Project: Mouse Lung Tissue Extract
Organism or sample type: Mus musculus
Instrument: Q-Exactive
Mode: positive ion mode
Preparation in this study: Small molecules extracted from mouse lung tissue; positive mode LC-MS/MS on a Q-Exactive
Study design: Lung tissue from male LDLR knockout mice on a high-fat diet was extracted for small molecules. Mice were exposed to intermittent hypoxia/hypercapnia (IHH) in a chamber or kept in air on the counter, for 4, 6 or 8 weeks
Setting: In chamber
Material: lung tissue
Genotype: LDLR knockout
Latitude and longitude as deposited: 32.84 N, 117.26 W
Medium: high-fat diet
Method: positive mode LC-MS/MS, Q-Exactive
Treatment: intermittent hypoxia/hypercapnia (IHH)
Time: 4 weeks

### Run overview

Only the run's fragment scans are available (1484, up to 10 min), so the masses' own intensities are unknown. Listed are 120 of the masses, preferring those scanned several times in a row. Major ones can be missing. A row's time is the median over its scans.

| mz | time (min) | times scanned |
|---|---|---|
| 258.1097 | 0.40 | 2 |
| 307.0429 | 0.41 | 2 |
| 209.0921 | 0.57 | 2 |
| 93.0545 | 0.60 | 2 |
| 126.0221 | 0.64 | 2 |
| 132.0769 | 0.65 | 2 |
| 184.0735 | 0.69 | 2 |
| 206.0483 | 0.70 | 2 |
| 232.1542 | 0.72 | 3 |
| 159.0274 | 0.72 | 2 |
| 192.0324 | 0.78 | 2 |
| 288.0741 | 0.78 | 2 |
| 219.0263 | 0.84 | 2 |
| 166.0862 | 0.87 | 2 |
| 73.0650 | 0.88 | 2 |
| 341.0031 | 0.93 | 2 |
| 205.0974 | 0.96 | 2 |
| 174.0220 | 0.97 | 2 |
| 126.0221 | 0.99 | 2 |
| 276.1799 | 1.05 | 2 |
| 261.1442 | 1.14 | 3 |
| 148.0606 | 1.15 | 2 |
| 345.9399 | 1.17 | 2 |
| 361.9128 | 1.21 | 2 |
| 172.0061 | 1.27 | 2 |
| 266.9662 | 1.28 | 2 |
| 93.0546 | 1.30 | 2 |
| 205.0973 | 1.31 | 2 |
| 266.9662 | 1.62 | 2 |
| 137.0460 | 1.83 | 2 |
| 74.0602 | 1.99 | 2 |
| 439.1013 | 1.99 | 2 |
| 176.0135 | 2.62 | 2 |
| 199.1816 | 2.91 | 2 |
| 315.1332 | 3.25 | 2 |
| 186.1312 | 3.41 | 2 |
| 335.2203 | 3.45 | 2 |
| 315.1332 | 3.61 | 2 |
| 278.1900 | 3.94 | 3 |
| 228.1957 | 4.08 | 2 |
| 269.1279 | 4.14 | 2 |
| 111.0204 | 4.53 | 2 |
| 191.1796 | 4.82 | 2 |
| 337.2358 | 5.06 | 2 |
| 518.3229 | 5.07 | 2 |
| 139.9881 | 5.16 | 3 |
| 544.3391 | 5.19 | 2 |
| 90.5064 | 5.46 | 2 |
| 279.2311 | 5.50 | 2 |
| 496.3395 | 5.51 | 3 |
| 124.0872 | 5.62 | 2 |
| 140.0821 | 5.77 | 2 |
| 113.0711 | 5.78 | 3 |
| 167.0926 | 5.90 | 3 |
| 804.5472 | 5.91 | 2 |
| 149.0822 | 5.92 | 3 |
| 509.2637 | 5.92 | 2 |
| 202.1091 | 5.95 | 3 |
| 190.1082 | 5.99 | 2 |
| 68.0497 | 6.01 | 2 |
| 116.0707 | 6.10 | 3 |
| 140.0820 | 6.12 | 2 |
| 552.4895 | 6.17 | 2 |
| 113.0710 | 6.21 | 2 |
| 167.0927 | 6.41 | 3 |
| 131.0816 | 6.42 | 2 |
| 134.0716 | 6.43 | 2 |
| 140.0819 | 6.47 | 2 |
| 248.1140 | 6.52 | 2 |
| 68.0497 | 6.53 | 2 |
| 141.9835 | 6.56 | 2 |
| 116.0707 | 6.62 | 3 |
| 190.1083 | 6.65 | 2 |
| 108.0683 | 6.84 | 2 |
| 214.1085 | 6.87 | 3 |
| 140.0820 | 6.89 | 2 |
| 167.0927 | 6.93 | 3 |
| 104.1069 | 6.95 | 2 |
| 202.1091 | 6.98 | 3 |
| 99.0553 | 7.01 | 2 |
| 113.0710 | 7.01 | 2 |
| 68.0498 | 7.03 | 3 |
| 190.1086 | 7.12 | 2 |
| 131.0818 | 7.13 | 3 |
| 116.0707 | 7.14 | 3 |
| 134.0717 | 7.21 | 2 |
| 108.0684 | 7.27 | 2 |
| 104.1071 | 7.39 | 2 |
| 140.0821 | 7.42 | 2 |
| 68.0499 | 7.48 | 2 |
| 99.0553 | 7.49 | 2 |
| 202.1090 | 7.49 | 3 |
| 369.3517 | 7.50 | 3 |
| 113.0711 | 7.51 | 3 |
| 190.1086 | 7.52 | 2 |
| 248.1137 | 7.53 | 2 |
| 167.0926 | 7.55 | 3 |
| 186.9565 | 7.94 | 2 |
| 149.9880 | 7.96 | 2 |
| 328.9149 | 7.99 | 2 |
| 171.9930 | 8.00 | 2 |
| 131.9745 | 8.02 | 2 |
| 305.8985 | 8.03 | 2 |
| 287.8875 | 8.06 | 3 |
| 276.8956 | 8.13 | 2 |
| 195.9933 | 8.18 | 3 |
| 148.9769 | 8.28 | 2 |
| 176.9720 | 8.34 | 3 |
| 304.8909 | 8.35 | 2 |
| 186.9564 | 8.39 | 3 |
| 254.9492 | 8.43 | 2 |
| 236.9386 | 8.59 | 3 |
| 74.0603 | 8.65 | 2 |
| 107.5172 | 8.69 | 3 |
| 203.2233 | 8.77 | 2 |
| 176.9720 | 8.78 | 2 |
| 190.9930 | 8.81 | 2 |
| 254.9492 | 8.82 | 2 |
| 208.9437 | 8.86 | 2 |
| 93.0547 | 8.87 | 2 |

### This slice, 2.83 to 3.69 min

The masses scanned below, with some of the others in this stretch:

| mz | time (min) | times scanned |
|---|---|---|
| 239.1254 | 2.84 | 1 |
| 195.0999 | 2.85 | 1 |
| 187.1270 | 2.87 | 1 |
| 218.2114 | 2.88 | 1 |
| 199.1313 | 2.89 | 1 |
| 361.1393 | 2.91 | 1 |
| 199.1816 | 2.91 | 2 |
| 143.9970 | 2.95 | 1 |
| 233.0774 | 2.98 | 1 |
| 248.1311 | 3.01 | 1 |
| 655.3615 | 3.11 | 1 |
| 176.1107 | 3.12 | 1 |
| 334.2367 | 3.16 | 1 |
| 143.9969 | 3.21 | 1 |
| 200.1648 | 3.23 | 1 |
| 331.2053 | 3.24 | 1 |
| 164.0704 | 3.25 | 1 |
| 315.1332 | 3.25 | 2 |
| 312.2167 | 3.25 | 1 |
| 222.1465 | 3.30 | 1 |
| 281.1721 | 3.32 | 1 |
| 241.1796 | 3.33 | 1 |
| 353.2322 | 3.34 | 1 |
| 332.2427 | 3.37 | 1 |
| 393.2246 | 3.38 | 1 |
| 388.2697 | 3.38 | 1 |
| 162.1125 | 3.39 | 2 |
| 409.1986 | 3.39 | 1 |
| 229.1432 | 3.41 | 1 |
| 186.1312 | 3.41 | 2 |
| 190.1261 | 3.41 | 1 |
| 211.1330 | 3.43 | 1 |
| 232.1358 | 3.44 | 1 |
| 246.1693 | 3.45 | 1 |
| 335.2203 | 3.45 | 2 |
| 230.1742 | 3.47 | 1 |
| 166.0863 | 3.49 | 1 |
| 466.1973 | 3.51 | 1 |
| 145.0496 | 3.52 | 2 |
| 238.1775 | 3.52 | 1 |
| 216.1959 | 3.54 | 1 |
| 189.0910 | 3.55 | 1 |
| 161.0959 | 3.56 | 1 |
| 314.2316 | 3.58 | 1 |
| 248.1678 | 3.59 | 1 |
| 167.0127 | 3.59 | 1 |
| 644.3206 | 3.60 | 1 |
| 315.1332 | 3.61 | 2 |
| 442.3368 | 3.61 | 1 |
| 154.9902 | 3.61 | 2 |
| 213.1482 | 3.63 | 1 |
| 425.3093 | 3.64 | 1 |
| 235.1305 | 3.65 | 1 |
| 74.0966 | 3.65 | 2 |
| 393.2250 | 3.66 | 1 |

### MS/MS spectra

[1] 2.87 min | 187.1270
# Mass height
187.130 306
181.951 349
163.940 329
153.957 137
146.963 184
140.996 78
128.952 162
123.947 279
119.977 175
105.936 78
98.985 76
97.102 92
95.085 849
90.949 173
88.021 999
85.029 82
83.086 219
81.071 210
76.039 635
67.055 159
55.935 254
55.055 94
Ion formula probably C9H19N2S+. The call may need more than this one scan.

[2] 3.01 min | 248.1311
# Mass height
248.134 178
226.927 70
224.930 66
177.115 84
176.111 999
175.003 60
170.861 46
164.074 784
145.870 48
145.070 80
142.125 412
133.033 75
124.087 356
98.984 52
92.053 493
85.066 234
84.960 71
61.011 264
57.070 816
Ranked ion formulas (unconfirmed): C11H22NO3S+, score 0.83. The first would be C11H21NO3S as [M+H]+. If C11H22NO3S+: assigned product ions: 176.111 C8H18NOS+, 164.074 C6H14NO2S+, 133.033 C5H9O2S+, 92.053 C3H10NS+, 85.066 C5H9O+, 61.011 C2H5S+, 57.070 C4H9+. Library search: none.

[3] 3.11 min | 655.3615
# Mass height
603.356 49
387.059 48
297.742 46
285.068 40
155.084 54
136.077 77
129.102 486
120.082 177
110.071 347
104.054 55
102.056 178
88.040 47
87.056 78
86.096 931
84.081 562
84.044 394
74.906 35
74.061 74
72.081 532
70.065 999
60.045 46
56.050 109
Fragments with one fitting formula: 102.056 C4H8NO2+, 87.056 C3H7N2O+, 86.096 C5H12N+, 84.081 C5H10N+, 84.044 C4H6NO+, 74.061 C3H8NO+, 72.081 C4H10N+, 70.065 C4H8N+, 56.050 C3H6N+. Often a marker: 86.096 (leucine or isoleucine immonium), 84.081 (lysine or pipecolate immonium), 84.044 (glutamate or glutamine fragment); isomers are possible. No confident formula. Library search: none.

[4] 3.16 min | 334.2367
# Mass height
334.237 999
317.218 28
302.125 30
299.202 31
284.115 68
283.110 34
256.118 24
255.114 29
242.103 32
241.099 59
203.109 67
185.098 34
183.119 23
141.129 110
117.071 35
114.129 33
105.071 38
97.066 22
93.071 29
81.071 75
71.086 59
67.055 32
Composition C20H32NO3+; not identified further.

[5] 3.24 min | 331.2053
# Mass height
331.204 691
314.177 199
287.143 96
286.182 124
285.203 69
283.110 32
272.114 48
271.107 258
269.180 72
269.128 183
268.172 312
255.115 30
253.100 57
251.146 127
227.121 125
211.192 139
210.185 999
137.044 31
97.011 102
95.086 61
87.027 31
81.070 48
Likely formula C16H30N2O3S ([M+H]+, ion C16H31N2O3S+). Likely class: Carboxylic acids and derivatives.
Peak assignments:
- m/z 331.204 C16H31N2O3S+ (precursor)
- m/z 314.177 C16H28NO3S+
- m/z 287.143 C13H23N2O3S+
- m/z 286.182 C15H28NO2S+
- m/z 268.172 C15H26NOS+
- m/z 251.146 C15H23OS+
- m/z 227.121 C11H19N2OS+
- m/z 210.185 C13H24NO+
- m/z 97.011 C5H5S+
- m/z 95.086 C7H11+
- m/z 81.070 C6H9+

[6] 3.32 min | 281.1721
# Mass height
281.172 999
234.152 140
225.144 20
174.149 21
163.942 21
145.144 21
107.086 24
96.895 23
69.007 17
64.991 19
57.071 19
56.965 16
Fragments with one fitting formula: 145.144 C6H17N4+, 57.071 C4H9+. No confident formula. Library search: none.

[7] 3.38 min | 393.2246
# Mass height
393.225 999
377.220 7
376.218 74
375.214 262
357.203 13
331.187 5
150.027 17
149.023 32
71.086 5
[M+Na]+ of C20H34O6; best candidate, uncertain: 6-keto-PGF1a, CCCCCC(O)C=CC1C(O)CC(O)C1CC(=O)CCCCC(=O)O. Likely class: Fatty Acyls.
Structure candidates for C20H34O6 [M+Na]+, most likely first:
- 6-keto-PGF1a, CCCCCC(O)C=CC1C(O)CC(O)C1CC(=O)CCCCC(=O)O 64%
- TXB2, CCCCCC(O)C=CC1OC(O)CC(O)C1CC=CCCCC(=O)O 12%
- 19R-Hydroxy-PGE1, CC(O)CCCC(O)C=CC1C(O)CC(=O)C1CCCCCCC(=O)O 6%
- not listed 18%
Peak assignments:
- m/z 393.225 C20H34NaO6+ (precursor)
- m/z 375.214 C20H32NaO5+
- m/z 149.023 C8H5O3+

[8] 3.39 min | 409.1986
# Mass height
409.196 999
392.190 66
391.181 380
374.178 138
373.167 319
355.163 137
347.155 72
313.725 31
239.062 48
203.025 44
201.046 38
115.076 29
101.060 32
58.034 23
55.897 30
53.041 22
Elutes with scan 7, and together they fit one molecule, C20H34O6, as [M+Na]+ there and [M+K]+ here. From this scan alone: Composition C23H30NaO5+; not identified further. A better scan would help confirm this.

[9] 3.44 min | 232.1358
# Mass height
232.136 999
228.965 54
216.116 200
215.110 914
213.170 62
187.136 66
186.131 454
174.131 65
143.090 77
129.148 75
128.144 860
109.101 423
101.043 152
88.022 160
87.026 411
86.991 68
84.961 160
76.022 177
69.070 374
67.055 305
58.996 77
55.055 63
[M+H]+ of C11H21NO2S; best candidate, uncertain: 2-heptyl-1,3-thiazolidine-4-carboxylic acid, CCCCCCCC1NC(C(=O)O)CS1. Likely class: Carboxylic acids and derivatives.
Structure candidates for C11H21NO2S [M+H]+, most likely first:
- 2-heptyl-1,3-thiazolidine-4-carboxylic acid, CCCCCCCC1NC(C(=O)O)CS1 50%
- 2-heptan-3-yl-1,3-thiazolidine-4-carboxylic acid, CCCCC(CC)C1NC(C(=O)O)CS1 6%
- not listed 44%
Peak assignments:
- m/z 232.136 C11H22NO2S+ (precursor)
- m/z 215.110 C11H19O2S+
- m/z 186.131 C10H20NS+
- m/z 174.131 C9H20NS+
- m/z 143.090 C8H15S+
- m/z 128.144 C8H18N+
- m/z 109.101 C8H13+
- m/z 101.043 C5H9S+
- m/z 88.022 C3H6NS+
- m/z 87.026 C4H7S+
- m/z 86.991 C3H3OS+
- m/z 76.022 C2H6NS+
- m/z 69.070 C5H9+
- m/z 67.055 C5H7+
- m/z 58.996 C2H3S+
- m/z 55.055 C4H7+

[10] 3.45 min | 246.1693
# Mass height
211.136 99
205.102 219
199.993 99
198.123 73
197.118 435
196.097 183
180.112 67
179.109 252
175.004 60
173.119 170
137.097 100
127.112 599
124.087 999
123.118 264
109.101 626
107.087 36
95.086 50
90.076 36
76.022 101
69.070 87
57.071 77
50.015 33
Composition C12H24NO4+; not identified further. Another ion of the same compound would help confirm this.

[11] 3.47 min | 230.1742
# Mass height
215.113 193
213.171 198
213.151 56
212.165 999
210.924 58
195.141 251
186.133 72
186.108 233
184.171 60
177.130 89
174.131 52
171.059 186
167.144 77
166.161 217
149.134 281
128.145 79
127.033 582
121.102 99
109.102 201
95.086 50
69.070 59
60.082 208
Composition C12H24NO3+; not identified further. A better scan would help confirm this.

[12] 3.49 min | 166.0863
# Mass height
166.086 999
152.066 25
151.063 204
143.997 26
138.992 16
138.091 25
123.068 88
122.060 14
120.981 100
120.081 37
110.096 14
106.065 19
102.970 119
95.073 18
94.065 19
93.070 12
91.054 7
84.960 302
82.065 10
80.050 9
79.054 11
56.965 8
Likely formula C9H11NO2 ([M+H]+, ion C9H12NO2+).

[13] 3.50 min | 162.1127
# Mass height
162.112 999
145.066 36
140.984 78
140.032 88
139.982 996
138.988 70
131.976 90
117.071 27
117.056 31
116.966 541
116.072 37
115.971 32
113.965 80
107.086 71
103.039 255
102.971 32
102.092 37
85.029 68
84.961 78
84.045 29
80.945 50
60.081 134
Composition C7H16NO3+; not identified further. Much of the strong signal is not assigned to this ion.

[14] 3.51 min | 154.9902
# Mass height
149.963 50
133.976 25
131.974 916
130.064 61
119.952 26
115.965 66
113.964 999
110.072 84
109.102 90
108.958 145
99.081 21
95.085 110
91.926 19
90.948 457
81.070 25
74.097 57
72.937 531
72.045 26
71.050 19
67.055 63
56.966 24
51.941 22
Reads as inorganic or metal-containing ion.

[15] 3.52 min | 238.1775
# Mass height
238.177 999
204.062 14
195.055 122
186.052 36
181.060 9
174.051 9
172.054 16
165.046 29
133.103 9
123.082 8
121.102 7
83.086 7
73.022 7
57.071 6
Composition C12H25NNaO2+; not identified further. Another ion of the same compound would help confirm this.

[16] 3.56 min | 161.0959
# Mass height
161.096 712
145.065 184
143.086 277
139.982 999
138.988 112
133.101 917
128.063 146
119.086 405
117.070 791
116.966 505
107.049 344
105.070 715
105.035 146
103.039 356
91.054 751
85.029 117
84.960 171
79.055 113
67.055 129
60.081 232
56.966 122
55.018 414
Composition C11H13O+; not identified further.
Peak assignments:
- m/z 161.096 C11H13O+ (precursor)
- m/z 145.065 C10H9O+
- m/z 143.086 C11H11+
- m/z 133.101 C10H13+
- m/z 119.086 C9H11+
- m/z 117.070 C9H9+
- m/z 107.049 C7H7O+
- m/z 105.070 C8H9+
- m/z 105.035 C7H5O+
- m/z 91.054 C7H7+
- m/z 79.055 C6H7+
- m/z 67.055 C5H7+
- m/z 55.018 C3H3O+

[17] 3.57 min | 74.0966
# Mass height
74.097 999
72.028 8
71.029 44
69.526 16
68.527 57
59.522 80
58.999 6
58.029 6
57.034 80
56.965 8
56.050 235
Ion formula probably C4H12N+. A better scan would help confirm this.

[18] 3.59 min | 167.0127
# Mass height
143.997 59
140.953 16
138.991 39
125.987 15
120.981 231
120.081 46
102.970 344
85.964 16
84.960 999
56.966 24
Reads as inorganic or metal-containing ion.

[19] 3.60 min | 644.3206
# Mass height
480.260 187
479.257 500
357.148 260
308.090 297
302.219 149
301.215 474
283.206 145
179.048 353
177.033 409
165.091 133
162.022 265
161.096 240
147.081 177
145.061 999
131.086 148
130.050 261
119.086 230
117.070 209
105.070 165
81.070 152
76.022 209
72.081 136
Likely formula C30H49N3O10S ([M+H]+, ion C30H50N3O10S+). Likely class: Carboxylic acids and derivatives.
Structure candidates for C30H49N3O10S [M+H]+, most likely first:
- CCCCCC=CCC(O)C(C=CC(O)CC=CCCCC(=O)O)SCC(NC(=O)CCC(N)C(=O)O)C(=O)NCC(=O)O 42%
- hepoxilin A3-C (14R), CCCCCC(O)C(C=CC(O)CC=CCC=CCCCC(=O)O)SCC(NC(=O)CCC(N)C(=O)O)C(=O)NCC(=O)O 4%
- S-(Prostaglanding A1)-glutathione, CCCCCC(O)C=CC1C(SCC(NC(=O)CCC(N)C(=O)O)C(=O)NCC(=O)O)CC(=O)C1CCCCCCC(=O)O 4%
- 11,12-dihydro-(12R)-hydroxyleukotriene C4, CCCCCC=CCC(O)CC=CC=CC(SCC(NC(=O)CCC(N)C(=O)O)C(=O)NCC(=O)O)C(O)CCCC(=O)O 4%
- not listed 46%
Peak assignments:
- m/z 283.206 C20H27O+
- m/z 165.091 C10H13O2+
- m/z 162.022 C5H8NO3S+
- m/z 161.096 C11H13O+
- m/z 147.081 C10H11O+
- m/z 145.061 C5H9N2O3+
- m/z 131.086 C10H11+
- m/z 130.050 C5H8NO3+
- m/z 119.086 C9H11+
- m/z 117.070 C9H9+
- m/z 105.070 C8H9+
- m/z 81.070 C6H9+
- m/z 76.022 C2H6NS+
- m/z 72.081 C4H10N+

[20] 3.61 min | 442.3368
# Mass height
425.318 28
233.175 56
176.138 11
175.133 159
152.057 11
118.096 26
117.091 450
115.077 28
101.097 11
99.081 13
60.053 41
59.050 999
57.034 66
[M+NH4]+ of C21H44O8, probably PPG (7), CC(O)COC(C)COC(C)COC(C)COC(C)COC(C)COC(C)CO. Likely class: Organooxygen compounds.
Structure candidates for C21H44O8 [M+NH4]+, most likely first:
- PPG (7), CC(O)COC(C)COC(C)COC(C)COC(C)COC(C)COC(C)CO 86%
- CC(O)COCC(C)OCC(C)OCC(C)OCC(C)OCC(C)OCC(C)O 3%
- not listed 11%
Peak assignments:
- m/z 233.175 C12H25O4+
- m/z 175.133 C9H19O3+
- m/z 117.091 C6H13O2+
- m/z 59.050 C3H7O+
- m/z 57.034 C3H5O+

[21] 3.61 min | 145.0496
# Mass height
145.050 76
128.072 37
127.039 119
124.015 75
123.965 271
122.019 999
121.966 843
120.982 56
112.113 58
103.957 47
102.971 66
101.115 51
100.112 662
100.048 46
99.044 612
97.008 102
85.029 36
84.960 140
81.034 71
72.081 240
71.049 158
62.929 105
Composition C6H9O4+; not identified further. Much of the strong signal is not assigned to this ion.

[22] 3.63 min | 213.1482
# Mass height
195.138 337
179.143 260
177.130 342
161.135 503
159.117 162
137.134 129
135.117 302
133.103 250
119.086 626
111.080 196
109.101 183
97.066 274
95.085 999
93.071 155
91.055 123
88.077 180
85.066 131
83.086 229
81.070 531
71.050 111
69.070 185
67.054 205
Composition C12H21O3+; not identified further. A better scan would help confirm this.
Peak assignments:
- m/z 195.138 C12H19O2+
- m/z 159.117 C12H15+
- m/z 135.117 C10H15+
- m/z 119.086 C9H11+
- m/z 111.080 C7H11O+
- m/z 109.101 C8H13+
- m/z 97.066 C6H9O+
- m/z 95.085 C7H11+
- m/z 93.071 C7H9+
- m/z 91.055 C7H7+
- m/z 85.066 C5H9O+
- m/z 83.086 C6H11+
- m/z 81.070 C6H9+
- m/z 71.050 C4H7O+
- m/z 69.070 C5H9+
- m/z 67.054 C5H7+

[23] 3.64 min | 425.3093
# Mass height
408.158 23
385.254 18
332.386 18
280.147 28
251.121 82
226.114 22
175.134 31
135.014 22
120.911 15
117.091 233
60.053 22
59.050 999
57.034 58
Elutes with scan 20, and the two masses fit one molecule, C21H44O8, as [M+NH4]+ there and [M+H]+ here. Neutral formula C21H44O8 ([M+H]+); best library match PPG (7), SMILES CC(O)COC(C)COC(C)COC(C)COC(C)COC(C)COC(C)CO. Class: Organic oxygen compounds / Organooxygen compounds.
Peak assignments:
- m/z 175.134 C9H19O3+
- m/z 117.091 C6H13O2+
- m/z 59.050 C3H7O+
- m/z 57.034 C3H5O+

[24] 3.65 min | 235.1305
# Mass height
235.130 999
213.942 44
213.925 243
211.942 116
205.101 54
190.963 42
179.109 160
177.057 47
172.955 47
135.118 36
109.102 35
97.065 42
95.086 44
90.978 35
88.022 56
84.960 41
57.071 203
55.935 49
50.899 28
Composition C12H20NaO3+; not identified further. Another ion of the same compound would help confirm this.

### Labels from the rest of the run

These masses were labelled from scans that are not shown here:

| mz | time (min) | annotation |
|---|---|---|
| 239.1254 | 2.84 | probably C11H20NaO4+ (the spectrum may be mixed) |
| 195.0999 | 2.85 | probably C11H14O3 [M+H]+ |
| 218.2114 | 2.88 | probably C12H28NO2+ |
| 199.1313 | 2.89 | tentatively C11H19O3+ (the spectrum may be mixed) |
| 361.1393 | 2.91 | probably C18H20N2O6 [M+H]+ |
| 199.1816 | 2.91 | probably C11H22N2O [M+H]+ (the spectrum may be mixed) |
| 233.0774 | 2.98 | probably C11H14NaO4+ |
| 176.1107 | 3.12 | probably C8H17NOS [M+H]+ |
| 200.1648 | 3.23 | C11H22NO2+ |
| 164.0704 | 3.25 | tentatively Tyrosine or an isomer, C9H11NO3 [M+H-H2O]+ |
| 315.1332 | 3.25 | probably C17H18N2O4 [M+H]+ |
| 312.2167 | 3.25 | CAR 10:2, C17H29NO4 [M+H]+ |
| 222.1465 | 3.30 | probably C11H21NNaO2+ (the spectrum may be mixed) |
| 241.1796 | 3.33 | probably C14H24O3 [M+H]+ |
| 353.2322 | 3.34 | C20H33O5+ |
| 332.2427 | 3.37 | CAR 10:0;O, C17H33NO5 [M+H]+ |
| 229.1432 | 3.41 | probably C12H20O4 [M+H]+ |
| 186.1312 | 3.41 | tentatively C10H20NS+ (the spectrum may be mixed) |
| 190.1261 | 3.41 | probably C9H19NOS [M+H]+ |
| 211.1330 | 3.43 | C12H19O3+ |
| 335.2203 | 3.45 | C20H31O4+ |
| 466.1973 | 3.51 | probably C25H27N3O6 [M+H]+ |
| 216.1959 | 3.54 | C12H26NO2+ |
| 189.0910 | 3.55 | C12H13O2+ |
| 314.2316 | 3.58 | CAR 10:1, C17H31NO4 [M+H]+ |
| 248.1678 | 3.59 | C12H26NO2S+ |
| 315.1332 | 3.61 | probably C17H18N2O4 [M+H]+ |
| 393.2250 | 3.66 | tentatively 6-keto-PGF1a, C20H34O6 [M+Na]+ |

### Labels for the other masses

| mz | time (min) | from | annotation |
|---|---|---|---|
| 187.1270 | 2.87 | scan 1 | tentatively C9H19N2S+ |
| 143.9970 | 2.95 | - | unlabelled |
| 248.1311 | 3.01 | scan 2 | unlabelled |
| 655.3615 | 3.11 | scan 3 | unlabelled |
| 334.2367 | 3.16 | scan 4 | probably C20H32NO3+ |
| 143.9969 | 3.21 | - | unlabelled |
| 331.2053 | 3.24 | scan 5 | probably C16H30N2O3S [M+H]+ |
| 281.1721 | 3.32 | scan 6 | unlabelled |
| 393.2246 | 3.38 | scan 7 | tentatively 6-keto-PGF1a, C20H34O6 [M+Na]+ |
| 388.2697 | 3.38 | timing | probably [M+NH4]+ of the molecule that gives 393.2246 (tentatively 6-keto-PGF1a) |
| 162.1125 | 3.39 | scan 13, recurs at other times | probably C7H16NO3+ (the spectrum may be mixed) (perhaps background, or a peak's tail) |
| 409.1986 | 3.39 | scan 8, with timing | probably C23H30NaO5+, though it may just be [M+K]+ of the molecule that gives 393.2246 (tentatively 6-keto-PGF1a) |
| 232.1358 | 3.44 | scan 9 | tentatively 2-heptyl-1,3-thiazolidine-4-carboxylic acid, C11H21NO2S [M+H]+ |
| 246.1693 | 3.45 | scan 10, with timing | probably [M+NH4]+ of the molecule that gives 229.1432 (C12H20O4) |
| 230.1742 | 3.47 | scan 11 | probably C12H24NO3+ |
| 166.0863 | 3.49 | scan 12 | probably C9H11NO2 [M+H]+ |
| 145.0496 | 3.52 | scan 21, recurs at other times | probably C6H9O4+ (the spectrum may be mixed) (perhaps background, or a peak's tail) |
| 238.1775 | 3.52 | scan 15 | probably C12H25NNaO2+ |
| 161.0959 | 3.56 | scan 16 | C11H13O+ |
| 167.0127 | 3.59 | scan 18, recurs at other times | probably an inorganic or metal-containing ion (perhaps background, or a peak's tail) |
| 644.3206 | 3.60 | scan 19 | probably C30H49N3O10S [M+H]+ |
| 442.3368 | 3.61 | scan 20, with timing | probably [M+NH4]+ of the molecule that gives 425.3093 (putatively PPG (7)), usually a lab contaminant |
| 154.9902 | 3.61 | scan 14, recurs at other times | probably an inorganic or metal-containing ion (perhaps background, or a peak's tail) |
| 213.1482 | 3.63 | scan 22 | probably C12H21O3+ |
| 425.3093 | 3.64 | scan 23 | putatively PPG (7), C21H44O8 [M+H]+, usually a lab contaminant |
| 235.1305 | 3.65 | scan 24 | probably C12H20NaO3+ |
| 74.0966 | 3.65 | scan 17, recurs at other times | tentatively C4H12N+ (perhaps background, or a peak's tail) |

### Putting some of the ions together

- At 3.38 min, 2 masses probably come from one molecule, tentatively 6-keto-PGF1a (C20H34O6): 393.2246 [M+Na]+ and 388.2697 [M+NH4]+.
- At 3.41 min, 2 masses probably come from one molecule, C12H20O4: 229.1432 [M+H]+ and 246.1693 [M+NH4]+.
- At 3.64 min, 2 masses probably come from one molecule, putatively PPG (7) (C21H44O8), usually a lab contaminant: 425.3093 [M+H]+ and 442.3368 [M+NH4]+.